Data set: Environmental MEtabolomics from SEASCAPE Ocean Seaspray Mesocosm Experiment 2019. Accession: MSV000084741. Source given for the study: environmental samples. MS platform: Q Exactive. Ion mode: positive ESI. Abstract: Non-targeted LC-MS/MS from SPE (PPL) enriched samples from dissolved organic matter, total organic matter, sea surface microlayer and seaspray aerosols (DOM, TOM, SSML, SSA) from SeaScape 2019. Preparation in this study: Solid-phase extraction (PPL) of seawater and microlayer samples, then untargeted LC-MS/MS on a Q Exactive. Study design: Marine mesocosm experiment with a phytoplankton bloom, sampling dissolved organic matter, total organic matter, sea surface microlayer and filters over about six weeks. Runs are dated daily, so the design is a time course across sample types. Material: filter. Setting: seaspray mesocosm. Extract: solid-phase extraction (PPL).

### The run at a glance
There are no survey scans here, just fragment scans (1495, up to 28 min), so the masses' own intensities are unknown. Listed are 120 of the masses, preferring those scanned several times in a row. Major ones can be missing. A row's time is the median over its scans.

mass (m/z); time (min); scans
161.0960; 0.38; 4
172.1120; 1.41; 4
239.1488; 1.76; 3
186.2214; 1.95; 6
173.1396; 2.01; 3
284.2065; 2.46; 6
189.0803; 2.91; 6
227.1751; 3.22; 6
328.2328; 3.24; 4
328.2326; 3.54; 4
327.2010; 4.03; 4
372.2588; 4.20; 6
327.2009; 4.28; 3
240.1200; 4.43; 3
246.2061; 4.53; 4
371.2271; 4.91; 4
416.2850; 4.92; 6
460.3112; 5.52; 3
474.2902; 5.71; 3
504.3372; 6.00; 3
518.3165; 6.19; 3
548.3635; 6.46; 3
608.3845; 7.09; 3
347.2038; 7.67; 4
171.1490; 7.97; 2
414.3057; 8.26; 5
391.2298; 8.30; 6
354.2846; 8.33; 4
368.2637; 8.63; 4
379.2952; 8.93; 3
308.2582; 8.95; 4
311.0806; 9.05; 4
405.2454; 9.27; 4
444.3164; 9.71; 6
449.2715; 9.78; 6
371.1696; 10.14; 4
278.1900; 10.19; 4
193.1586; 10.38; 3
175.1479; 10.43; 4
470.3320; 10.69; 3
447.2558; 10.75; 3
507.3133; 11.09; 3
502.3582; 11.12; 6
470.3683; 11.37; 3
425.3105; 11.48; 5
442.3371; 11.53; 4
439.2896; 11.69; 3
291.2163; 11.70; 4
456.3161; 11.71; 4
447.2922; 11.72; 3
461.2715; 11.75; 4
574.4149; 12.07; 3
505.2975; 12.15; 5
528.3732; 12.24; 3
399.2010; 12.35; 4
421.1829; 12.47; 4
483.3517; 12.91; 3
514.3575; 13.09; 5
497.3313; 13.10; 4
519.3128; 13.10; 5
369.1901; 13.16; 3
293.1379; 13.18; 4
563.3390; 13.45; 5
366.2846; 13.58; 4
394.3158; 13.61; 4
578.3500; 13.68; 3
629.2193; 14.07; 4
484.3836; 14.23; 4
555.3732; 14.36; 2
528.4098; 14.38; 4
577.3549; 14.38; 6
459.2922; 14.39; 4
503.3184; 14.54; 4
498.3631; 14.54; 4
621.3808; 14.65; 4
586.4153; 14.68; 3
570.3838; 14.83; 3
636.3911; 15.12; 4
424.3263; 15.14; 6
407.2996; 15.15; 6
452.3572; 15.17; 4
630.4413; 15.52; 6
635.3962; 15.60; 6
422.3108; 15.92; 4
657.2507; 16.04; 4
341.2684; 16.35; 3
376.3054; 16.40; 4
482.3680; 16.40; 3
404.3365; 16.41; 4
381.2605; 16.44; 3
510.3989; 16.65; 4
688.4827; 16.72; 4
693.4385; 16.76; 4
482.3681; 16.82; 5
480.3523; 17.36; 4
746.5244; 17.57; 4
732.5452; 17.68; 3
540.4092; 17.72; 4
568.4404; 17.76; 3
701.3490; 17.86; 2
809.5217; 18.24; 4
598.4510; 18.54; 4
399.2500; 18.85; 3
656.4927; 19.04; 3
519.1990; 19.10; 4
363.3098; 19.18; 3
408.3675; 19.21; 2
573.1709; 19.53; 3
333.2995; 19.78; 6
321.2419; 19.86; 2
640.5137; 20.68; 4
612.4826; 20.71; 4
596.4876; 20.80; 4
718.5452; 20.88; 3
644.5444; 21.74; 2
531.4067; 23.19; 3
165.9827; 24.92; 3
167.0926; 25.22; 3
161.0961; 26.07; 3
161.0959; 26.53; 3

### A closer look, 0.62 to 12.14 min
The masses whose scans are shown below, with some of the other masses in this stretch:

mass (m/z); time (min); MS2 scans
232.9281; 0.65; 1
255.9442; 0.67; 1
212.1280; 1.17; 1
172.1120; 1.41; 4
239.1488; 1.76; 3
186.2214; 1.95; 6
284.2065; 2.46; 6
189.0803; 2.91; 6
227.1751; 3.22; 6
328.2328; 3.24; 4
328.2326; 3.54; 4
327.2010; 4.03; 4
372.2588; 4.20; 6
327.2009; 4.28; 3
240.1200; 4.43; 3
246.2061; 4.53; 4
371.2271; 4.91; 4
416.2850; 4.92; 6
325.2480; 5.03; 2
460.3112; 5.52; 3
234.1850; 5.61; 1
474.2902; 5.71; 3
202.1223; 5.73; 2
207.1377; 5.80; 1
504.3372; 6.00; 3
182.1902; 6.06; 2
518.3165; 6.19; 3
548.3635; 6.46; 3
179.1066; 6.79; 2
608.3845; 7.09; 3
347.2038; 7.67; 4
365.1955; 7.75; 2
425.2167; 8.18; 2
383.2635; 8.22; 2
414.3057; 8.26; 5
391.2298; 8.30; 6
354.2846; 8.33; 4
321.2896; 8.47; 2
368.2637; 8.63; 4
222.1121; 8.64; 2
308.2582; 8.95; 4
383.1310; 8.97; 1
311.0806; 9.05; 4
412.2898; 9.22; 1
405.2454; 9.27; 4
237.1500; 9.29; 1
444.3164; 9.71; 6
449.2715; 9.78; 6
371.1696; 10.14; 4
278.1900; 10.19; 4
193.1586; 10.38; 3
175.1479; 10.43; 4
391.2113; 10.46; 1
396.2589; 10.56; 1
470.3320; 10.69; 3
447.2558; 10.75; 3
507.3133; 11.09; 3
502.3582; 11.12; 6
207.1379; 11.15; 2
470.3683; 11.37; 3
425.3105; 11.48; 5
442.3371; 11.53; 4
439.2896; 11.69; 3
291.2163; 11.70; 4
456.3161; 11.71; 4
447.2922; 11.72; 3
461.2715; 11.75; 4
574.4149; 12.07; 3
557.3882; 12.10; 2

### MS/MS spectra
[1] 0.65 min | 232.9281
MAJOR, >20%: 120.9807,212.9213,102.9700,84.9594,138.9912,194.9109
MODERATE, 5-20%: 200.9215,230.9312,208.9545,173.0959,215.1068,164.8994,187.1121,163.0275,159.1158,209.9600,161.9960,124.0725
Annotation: Reads as inorganic or metal-containing ion.

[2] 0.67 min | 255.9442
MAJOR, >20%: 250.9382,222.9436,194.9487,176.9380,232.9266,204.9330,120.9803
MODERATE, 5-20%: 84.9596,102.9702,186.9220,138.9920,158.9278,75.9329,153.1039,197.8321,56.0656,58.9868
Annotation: Reads as inorganic or metal-containing ion.

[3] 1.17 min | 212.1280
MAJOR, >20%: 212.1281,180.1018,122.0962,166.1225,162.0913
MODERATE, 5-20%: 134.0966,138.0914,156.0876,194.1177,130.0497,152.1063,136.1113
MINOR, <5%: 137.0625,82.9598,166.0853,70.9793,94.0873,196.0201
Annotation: Composition C11H18NO3+; not identified further.
Assigned peaks:
- 122.0962: C8H12N+ (C3H6O3 lost)
- 130.0497: C5H8NO3+ (C6H10 lost)
- 134.0966: C9H12N+ (C2H6O3 lost)
- 136.1113: C9H14N+ (C2H4O3 lost)
- 138.0914: C8H12NO+ (C3H6O2 lost)
- 152.1063: C9H14NO+ (C2H4O2 lost)
- 162.0913: C10H12NO+
- 166.0853: C9H12NO2+ (C2H6O lost)
- 166.1225: C10H16NO+ (CH2O2 lost)
- 180.1018: C10H14NO2+ (CH4O lost)
- 194.1177: C11H16NO2+ (H2O lost)
- 212.1281: C11H18NO3+ precursor

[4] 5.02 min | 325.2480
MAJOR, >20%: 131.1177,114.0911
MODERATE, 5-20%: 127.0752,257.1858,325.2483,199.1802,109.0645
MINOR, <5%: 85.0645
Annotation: Likely formula C18H32N2O3 ([M+H]+, ion C18H33N2O3+).
Assigned peaks:
- 85.0645: C5H9O+
- 109.0645: C7H9O+
- 114.0911: C6H12NO+
- 127.0752: C7H11O2+
- 131.1177: C6H15N2O+
- 199.1802: C11H23N2O+
- 257.1858: C13H25N2O3+ (C5H8 lost)
- 325.2483: C18H33N2O3+ precursor

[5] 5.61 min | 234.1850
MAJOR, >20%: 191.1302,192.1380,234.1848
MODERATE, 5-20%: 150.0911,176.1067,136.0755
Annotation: Likely formula C15H23NO ([M+H]+, ion C15H24NO+).
Assigned peaks:
- 136.0755: C8H10NO+ (C7H14 lost)
- 150.0911: C9H12NO+ (C6H12 lost)
- 176.1067: C11H14NO+ (C4H10 lost)
- 191.1302: C12H17NO+•
- 192.1380: C12H18NO+ (C3H6 lost)
- 234.1848: C15H24NO+ precursor

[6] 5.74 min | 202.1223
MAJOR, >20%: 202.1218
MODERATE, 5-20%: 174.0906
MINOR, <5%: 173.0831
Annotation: Composition C13H16NO+; not identified further. Likely class: Quinolines and derivatives.
Candidates for C13H15NO [M+H]+, with the chance of each:
- 6-ethoxy-2,4-dimethylquinoline, CCOc1ccc2nc(C)cc(C)c2c1: 0.26
- none of these: 0.74
Assigned peaks:
- 174.0906: C11H12NO+ (C2H4 lost)
- 202.1218: C13H16NO+ precursor

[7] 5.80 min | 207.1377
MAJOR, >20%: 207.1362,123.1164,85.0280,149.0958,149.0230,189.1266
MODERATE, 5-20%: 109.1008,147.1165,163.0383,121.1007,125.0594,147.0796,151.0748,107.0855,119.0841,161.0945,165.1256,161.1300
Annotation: Composition C13H19O2+; not identified further.
Assigned peaks:
- 85.0280: C4H5O2+
- 107.0855: C8H11+
- 109.1008: C8H13+ (C5H6O2 lost)
- 121.1007: C9H13+ (C4H6O2 lost)
- 123.1164: C9H15+ (C4H4O2 lost)
- 125.0594: C7H9O2+ (C6H10 lost)
- 147.0796: C10H11O+ (C3H8O lost)
- 147.1165: C11H15+ (C2H4O2 lost)
- 149.0958: C10H13O+ (C3H6O lost)
- 151.0748: C9H11O2+ (C4H8 lost)
- 189.1266: C13H17O+ (H2O lost)
- 207.1362: C13H19O2+ precursor

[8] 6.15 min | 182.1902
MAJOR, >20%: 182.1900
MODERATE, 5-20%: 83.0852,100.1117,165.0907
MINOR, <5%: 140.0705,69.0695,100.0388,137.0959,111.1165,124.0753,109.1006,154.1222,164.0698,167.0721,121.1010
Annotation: Composition C12H24N+; not identified further. Likely class: Organonitrogen compounds.
Assigned peaks:
- 69.0695: C5H9+
- 83.0852: C6H11+ (C6H13N lost)
- 100.1117: C6H14N+ (C6H10 lost)
- 109.1006: C8H13+ (C4H11N lost)
- 111.1165: C8H15+ (C4H9N lost)
- 182.1900: C12H24N+ precursor

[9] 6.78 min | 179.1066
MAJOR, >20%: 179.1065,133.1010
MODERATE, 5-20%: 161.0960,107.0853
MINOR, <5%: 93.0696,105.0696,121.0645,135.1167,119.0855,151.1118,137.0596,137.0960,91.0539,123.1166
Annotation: Level 3: related to the [M+H]+ ion of Loliolide, CC1(C)CC(O)CC2(C)OC(=O)C=C12, with -H2O (-18.0106 Da). That gives C11H15O2+. Likely change: water lost: an anhydro form, or an in-source dehydration ion of the same compound. Treat the relationship as a lead only.
Assigned peaks:
- 91.0539: C7H7+ (C4H8O2 lost)
- 93.0696: C7H9+ (C4H6O2 lost)
- 105.0696: C8H9+ (C3H6O2 lost)
- 107.0853: C8H11+ (C3H4O2 lost)
- 119.0855: C9H11+ (C2H4O2 lost)
- 121.0645: C8H9O+ (C3H6O lost)
- 123.1166: C9H15+ (C2O2 lost)
- 133.1010: C10H13+ (CH2O2 lost)
- 135.1167: C10H15+ (CO2 lost)
- 137.0596: C8H9O2+ (C3H6 lost)
- 137.0960: C9H13O+ (C2H2O lost)
- 151.1118: C10H15O+ (CO lost)
- 161.0960: C11H13O+ (H2O lost)
- 179.1065: C11H15O2+ precursor

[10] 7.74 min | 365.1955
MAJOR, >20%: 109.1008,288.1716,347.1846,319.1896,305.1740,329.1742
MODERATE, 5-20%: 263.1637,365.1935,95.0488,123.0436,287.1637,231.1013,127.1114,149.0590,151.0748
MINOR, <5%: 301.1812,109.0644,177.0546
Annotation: Likely formula C20H28O6 ([M+H]+, ion C20H29O6+).
Assigned peaks:
- 95.0488: C6H7O+
- 109.0644: C7H9O+
- 109.1008: C8H13+
- 123.0436: C7H7O2+
- 127.1114: C8H15O+
- 149.0590: C9H9O2+
- 151.0748: C9H11O2+
- 177.0546: C10H9O3+
- 231.1013: C14H15O3+
- 263.1637: C16H23O3+
- 287.1637: C18H23O3+ (C2H6O3 lost)
- 288.1716: C18H24O3+•
- 305.1740: C18H25O4+ (C2H4O2 lost)
- 319.1896: C19H27O4+ (CH2O2 lost)
- 329.1742: C20H25O4+ (2 H2O lost)
- 347.1846: C20H27O5+ (H2O lost)
- 365.1935: C20H29O6+ precursor

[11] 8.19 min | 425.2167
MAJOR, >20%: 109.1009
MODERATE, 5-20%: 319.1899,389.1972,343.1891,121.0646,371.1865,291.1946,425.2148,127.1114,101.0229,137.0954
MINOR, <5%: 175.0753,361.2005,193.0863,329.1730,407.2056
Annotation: Composition C22H33O8+; not identified further.
Assigned peaks:
- 101.0229: C4H5O3+
- 109.1009: C8H13+
- 121.0646: C8H9O+
- 127.1114: C8H15O+
- 137.0954: C9H13O+
- 175.0753: C11H11O2+
- 193.0863: C11H13O3+
- 291.1946: C18H27O3+
- 319.1899: C19H27O4+
- 329.1730: C20H25O4+
- 343.1891: C21H27O4+
- 361.2005: C21H29O5+ (CH2O2 + H2O lost)
- 407.2056: C22H31O7+ (H2O lost)
- 425.2148: C22H33O8+ precursor

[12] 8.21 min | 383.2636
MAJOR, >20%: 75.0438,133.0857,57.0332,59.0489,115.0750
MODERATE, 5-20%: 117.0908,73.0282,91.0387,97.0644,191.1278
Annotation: Likely formula C18H38O8 ([M+H]+, ion C18H39O8+). Likely class: Organooxygen compounds.
Assigned peaks:
- 57.0332: C3H5O+
- 59.0489: C3H7O+
- 73.0282: C3H5O2+
- 75.0438: C3H7O2+
- 91.0387: C3H7O3+
- 97.0644: C6H9O+
- 115.0750: C6H11O2+
- 117.0908: C6H13O2+
- 133.0857: C6H13O3+
- 191.1278: C9H19O4+

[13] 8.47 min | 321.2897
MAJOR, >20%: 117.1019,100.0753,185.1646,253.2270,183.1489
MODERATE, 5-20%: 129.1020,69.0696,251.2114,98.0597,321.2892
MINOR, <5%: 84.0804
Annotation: Best ion formula, uncertain: C20H37N2O+.
Assigned peaks:
- 69.0696: C5H9+
- 84.0804: C5H10N+
- 98.0597: C5H8NO+
- 100.0753: C5H10NO+
- 117.1019: C5H13N2O+
- 129.1020: C6H13N2O+
- 183.1489: C10H19N2O+
- 185.1646: C10H21N2O+
- 251.2114: C15H27N2O+ (C5H10 lost)
- 253.2270: C15H29N2O+ (C5H8 lost)
- 321.2892: C20H37N2O+ precursor

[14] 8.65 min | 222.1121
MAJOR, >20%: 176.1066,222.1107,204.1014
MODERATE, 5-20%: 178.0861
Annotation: Likely formula C12H15NO3 ([M+H]+, ion C12H16NO3+).
Assigned peaks:
- 176.1066: C11H14NO+ (CH2O2 lost)
- 178.0861: C10H12NO2+ (C2H4O lost)
- 204.1014: C12H14NO2+ (H2O lost)
- 222.1107: C12H16NO3+ precursor

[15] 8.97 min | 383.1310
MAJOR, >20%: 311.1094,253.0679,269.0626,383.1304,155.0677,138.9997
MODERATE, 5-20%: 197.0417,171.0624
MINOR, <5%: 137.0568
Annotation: Likely formula C16H24O9 ([M+Na]+, ion C16H24NaO9+).
Assigned peaks:
- 137.0568: C6H10NaO2+
- 138.9997: C4H4NaO4+
- 155.0677: C6H12NaO3+
- 171.0624: C6H12NaO4+
- 197.0417: C7H10NaO5+
- 253.0679: C10H14NaO6+
- 269.0626: C10H14NaO7+
- 311.1094: C13H20NaO7+ (C3H4O2 lost)
- 383.1304: C16H24NaO9+ precursor

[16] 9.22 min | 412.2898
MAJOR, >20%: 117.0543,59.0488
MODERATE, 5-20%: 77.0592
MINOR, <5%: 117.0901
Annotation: Likely formula C19H38O8 ([M+NH4]+, ion C19H42NO8+).
Assigned peaks:
- 59.0488: C3H7O+
- 77.0592: C3H9O2+
- 117.0543: C5H9O3+
- 117.0901: C6H13O2+

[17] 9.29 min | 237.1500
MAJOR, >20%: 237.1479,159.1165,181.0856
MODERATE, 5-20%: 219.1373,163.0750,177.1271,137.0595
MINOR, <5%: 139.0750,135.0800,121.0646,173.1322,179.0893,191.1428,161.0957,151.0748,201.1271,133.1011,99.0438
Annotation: Low-mass fragments fit 173.1322 C13H17+, 159.1165 C12H15+, 135.0800 C9H11O+, 133.1011 C10H13+, 121.0646 C8H9O+, 99.0438 C5H7O2+.

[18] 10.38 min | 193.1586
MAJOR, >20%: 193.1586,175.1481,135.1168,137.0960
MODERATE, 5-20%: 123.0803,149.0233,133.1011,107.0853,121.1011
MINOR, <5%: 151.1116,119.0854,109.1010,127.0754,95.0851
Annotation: Likely formula C13H20O ([M+H]+, ion C13H21O+).
Candidates for C13H20O [M+H]+, with the chance of each:
- beta-ionone, CC(=O)C=CC1=C(C)CCCC1(C)C: 0.26
- none of these: 0.74
Assigned peaks:
- 95.0851: C7H11+ (C6H10O lost)
- 107.0853: C8H11+ (C5H10O lost)
- 109.1010: C8H13+ (C5H8O lost)
- 119.0854: C9H11+ (C4H10O lost)
- 121.1011: C9H13+ (C4H8O lost)
- 123.0803: C8H11O+ (C5H10 lost)
- 133.1011: C10H13+ (C3H8O lost)
- 135.1168: C10H15+ (C3H6O lost)
- 137.0960: C9H13O+ (C4H8 lost)
- 151.1116: C10H15O+ (C3H6 lost)
- 175.1481: C13H19+ (H2O lost)
- 193.1586: C13H21O+ precursor

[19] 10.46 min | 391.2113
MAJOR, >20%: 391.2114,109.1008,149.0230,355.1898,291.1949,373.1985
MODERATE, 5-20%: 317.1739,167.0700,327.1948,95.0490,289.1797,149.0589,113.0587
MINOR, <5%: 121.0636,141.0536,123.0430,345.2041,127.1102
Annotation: Likely formula C22H30O6 ([M+H]+, ion C22H31O6+).
Assigned peaks:
- 95.0490: C6H7O+
- 109.1008: C8H13+
- 113.0587: C6H9O2+
- 121.0636: C8H9O+
- 123.0430: C7H7O2+
- 141.0536: C7H9O3+
- 149.0230: C8H5O3+
- 149.0589: C9H9O2+
- 167.0700: C9H11O3+
- 289.1797: C18H25O3+
- 291.1949: C18H27O3+
- 317.1739: C19H25O4+ (C3H6O2 lost)
- 327.1948: C21H27O3+ (CH2O2 + H2O lost)
- 345.2041: C21H29O4+ (CH2O2 lost)
- 355.1898: C22H27O4+ (2 H2O lost)
- 391.2114: C22H31O6+ precursor

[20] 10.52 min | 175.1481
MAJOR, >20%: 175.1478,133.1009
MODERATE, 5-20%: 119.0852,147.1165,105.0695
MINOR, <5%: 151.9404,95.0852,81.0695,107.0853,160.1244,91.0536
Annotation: Comes out with scan 18, and the two masses fit one molecule, C13H20O, as [M+H]+ there and [M+H-H2O]+ here. That would make the ion C13H19+.
Candidates for C13H20O [M+H-H2O]+, with the chance of each:
- 2,5,5-trimethyl-1,3,6,7-tetrahydronaphthalen-2-ol, CC1(O)CC=C2C(=CCCC2(C)C)C1: 0.12
- CC1=CC2=CC(O)CC(C)(C)C2CC1 (in silico): 0.03
- none of these: 0.85
Assigned peaks:
- 81.0695: C6H9+ (C7H10 lost)
- 91.0536: C7H7+ (C6H12 lost)
- 95.0852: C7H11+ (C6H8 lost)
- 105.0695: C8H9+ (C5H10 lost)
- 107.0853: C8H11+ (C5H8 lost)
- 119.0852: C9H11+ (C4H8 lost)
- 133.1009: C10H13+ (C3H6 lost)
- 147.1165: C11H15+ (C2H4 lost)
- 175.1478: C13H19+ precursor

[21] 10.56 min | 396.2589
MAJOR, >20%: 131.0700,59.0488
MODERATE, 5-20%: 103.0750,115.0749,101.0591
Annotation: Likely formula C18H34O8 ([M+NH4]+, ion C18H38NO8+).
Assigned peaks:
- 59.0488: C3H7O+
- 101.0591: C5H9O2+
- 103.0750: C5H11O2+
- 115.0749: C6H11O2+
- 131.0700: C6H11O3+

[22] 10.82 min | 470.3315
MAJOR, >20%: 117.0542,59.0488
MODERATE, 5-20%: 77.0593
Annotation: Likely formula C22H44O9 ([M+NH4]+, ion C22H48NO9+).
Assigned peaks:
- 59.0488: C3H7O+
- 77.0593: C3H9O2+
- 117.0542: C5H9O3+

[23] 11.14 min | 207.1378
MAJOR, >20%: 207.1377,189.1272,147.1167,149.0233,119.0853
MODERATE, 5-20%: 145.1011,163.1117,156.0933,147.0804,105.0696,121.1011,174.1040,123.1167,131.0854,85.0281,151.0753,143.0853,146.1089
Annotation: Composition C13H19O2+; not identified further.
Assigned peaks:
- 85.0281: C4H5O2+
- 105.0696: C8H9+
- 119.0853: C9H11+ (C4H8O2 lost)
- 121.1011: C9H13+ (C4H6O2 lost)
- 123.1167: C9H15+ (C4H4O2 lost)
- 131.0854: C10H11+ (C3H8O2 lost)
- 143.0853: C11H11+
- 145.1011: C11H13+ (C2H6O2 lost)
- 146.1089: C11H14+•
- 147.0804: C10H11O+ (C3H8O lost)
- 147.1167: C11H15+ (C2H4O2 lost)
- 151.0753: C9H11O2+ (C4H8 lost)
- 156.0933: C12H12+•
- 163.1117: C11H15O+ (C2H4O lost)
- 174.1040: C12H14O+•
- 189.1272: C13H17O+ (H2O lost)
- 207.1377: C13H19O2+ precursor

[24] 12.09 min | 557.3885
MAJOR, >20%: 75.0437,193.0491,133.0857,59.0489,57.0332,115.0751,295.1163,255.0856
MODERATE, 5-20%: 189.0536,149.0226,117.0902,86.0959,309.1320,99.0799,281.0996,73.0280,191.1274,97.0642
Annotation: Low-mass fragments fit 133.0857 C6H13O3+, 115.0751 C6H11O2+, 86.0959 C5H12N+, 75.0437 C3H7O2+, 73.0280 C3H5O2+, 59.0489 C3H7O+, 57.0332 C3H5O+. Commonly read as 133.0857 (polyethylene glycol unit), though other structures fit.

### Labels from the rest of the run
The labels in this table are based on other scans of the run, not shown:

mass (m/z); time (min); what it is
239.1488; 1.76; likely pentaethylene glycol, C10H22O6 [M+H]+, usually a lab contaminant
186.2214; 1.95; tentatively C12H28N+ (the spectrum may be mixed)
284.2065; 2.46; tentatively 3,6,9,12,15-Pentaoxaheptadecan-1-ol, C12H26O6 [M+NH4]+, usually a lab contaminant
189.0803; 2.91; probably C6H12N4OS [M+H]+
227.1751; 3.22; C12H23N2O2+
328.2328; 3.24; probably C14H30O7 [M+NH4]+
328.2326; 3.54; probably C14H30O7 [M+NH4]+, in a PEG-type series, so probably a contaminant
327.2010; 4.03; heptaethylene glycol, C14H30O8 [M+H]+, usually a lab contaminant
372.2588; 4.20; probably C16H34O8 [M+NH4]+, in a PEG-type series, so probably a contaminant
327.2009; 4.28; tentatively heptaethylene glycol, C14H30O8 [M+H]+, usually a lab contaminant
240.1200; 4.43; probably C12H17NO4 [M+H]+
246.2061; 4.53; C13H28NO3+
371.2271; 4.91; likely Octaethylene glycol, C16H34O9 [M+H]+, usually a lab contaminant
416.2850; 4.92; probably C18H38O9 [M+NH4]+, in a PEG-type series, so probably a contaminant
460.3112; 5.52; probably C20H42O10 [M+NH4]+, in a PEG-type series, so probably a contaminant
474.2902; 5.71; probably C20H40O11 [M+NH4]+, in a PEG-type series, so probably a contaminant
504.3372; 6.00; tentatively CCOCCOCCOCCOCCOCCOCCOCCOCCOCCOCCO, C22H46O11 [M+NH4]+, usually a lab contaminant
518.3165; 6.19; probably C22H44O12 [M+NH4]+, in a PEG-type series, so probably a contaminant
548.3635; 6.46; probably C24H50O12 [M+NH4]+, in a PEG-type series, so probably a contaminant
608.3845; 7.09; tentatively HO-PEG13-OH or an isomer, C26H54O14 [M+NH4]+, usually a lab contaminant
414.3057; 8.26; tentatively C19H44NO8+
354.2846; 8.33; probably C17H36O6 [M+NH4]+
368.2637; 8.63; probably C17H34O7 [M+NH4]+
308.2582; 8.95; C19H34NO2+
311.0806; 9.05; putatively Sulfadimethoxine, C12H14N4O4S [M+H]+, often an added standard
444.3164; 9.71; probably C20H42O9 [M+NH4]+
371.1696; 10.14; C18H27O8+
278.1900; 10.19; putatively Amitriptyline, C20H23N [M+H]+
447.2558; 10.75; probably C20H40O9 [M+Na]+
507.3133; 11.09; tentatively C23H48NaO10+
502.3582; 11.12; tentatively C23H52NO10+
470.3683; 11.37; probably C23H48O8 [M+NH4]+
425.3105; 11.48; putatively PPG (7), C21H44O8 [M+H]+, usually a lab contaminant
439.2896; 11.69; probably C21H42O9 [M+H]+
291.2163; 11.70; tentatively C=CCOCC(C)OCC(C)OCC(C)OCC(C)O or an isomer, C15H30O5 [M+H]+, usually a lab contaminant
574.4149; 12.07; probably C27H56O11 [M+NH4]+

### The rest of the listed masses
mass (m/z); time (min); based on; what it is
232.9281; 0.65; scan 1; probably an inorganic or metal-containing ion
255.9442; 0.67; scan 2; probably an inorganic or metal-containing ion
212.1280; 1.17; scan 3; C11H18NO3+
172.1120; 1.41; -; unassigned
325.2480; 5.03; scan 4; probably C18H32N2O3 [M+H]+
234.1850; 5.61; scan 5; probably C15H23NO [M+H]+
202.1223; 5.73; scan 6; C13H16NO+
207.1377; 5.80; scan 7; C13H19O2+
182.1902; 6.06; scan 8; C12H24N+
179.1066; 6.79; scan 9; C11H15O2+
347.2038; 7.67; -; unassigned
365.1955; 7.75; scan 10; probably C20H28O6 [M+H]+
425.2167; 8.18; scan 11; C22H33O8+
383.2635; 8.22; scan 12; probably C18H38O8 [M+H]+
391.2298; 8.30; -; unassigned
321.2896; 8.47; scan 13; tentatively C20H37N2O+
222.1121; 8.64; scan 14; probably C12H15NO3 [M+H]+
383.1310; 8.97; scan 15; probably C16H24O9 [M+Na]+
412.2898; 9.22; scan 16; probably C19H38O8 [M+NH4]+
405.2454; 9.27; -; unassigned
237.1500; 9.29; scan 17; unassigned
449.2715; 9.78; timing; probably [M+Na]+ of the molecule that gives 444.3164 (C20H42O9)
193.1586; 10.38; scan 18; probably C13H20O [M+H]+
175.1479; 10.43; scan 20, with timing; probably [M+H-H2O]+ of the molecule that gives 193.1586 (C13H20O)
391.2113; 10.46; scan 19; probably C22H30O6 [M+H]+
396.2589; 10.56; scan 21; probably C18H34O8 [M+NH4]+
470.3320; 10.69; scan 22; probably C22H44O9 [M+NH4]+
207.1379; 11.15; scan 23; C13H19O2+
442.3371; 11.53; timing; probably [M+NH4]+ of the molecule that gives 425.3105 (putatively PPG (7)), usually a lab contaminant
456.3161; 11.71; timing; probably [M+NH4]+ of the molecule that gives 439.2896 (C21H42O9)
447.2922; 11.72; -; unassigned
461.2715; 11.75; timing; probably [M+Na]+ of the molecule that gives 439.2896 (C21H42O9)
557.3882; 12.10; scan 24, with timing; probably [M+H]+ of the molecule that gives 574.4149 (C27H56O11)

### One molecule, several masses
- At 9.71 min, 2 masses probably come from one molecule, C20H42O9: 444.3164 [M+NH4]+ and 449.2715 [M+Na]+.
- At 10.38 min, 2 masses probably come from one molecule, C13H20O: 193.1586 [M+H]+ and 175.1479 [M+H-H2O]+.
- At 11.48 min, 2 masses probably come from one molecule, putatively PPG (7) (C21H44O8), usually a lab contaminant: 425.3105 [M+H]+ and 442.3371 [M+NH4]+.
- At 11.69 min, 3 masses probably come from one molecule, C21H42O9: 439.2896 [M+H]+, 461.2715 [M+Na]+ and 456.3161 [M+NH4]+.
- At 12.07 min, 2 masses probably come from one molecule, C27H56O11: 574.4149 [M+NH4]+ and 557.3882 [M+H]+.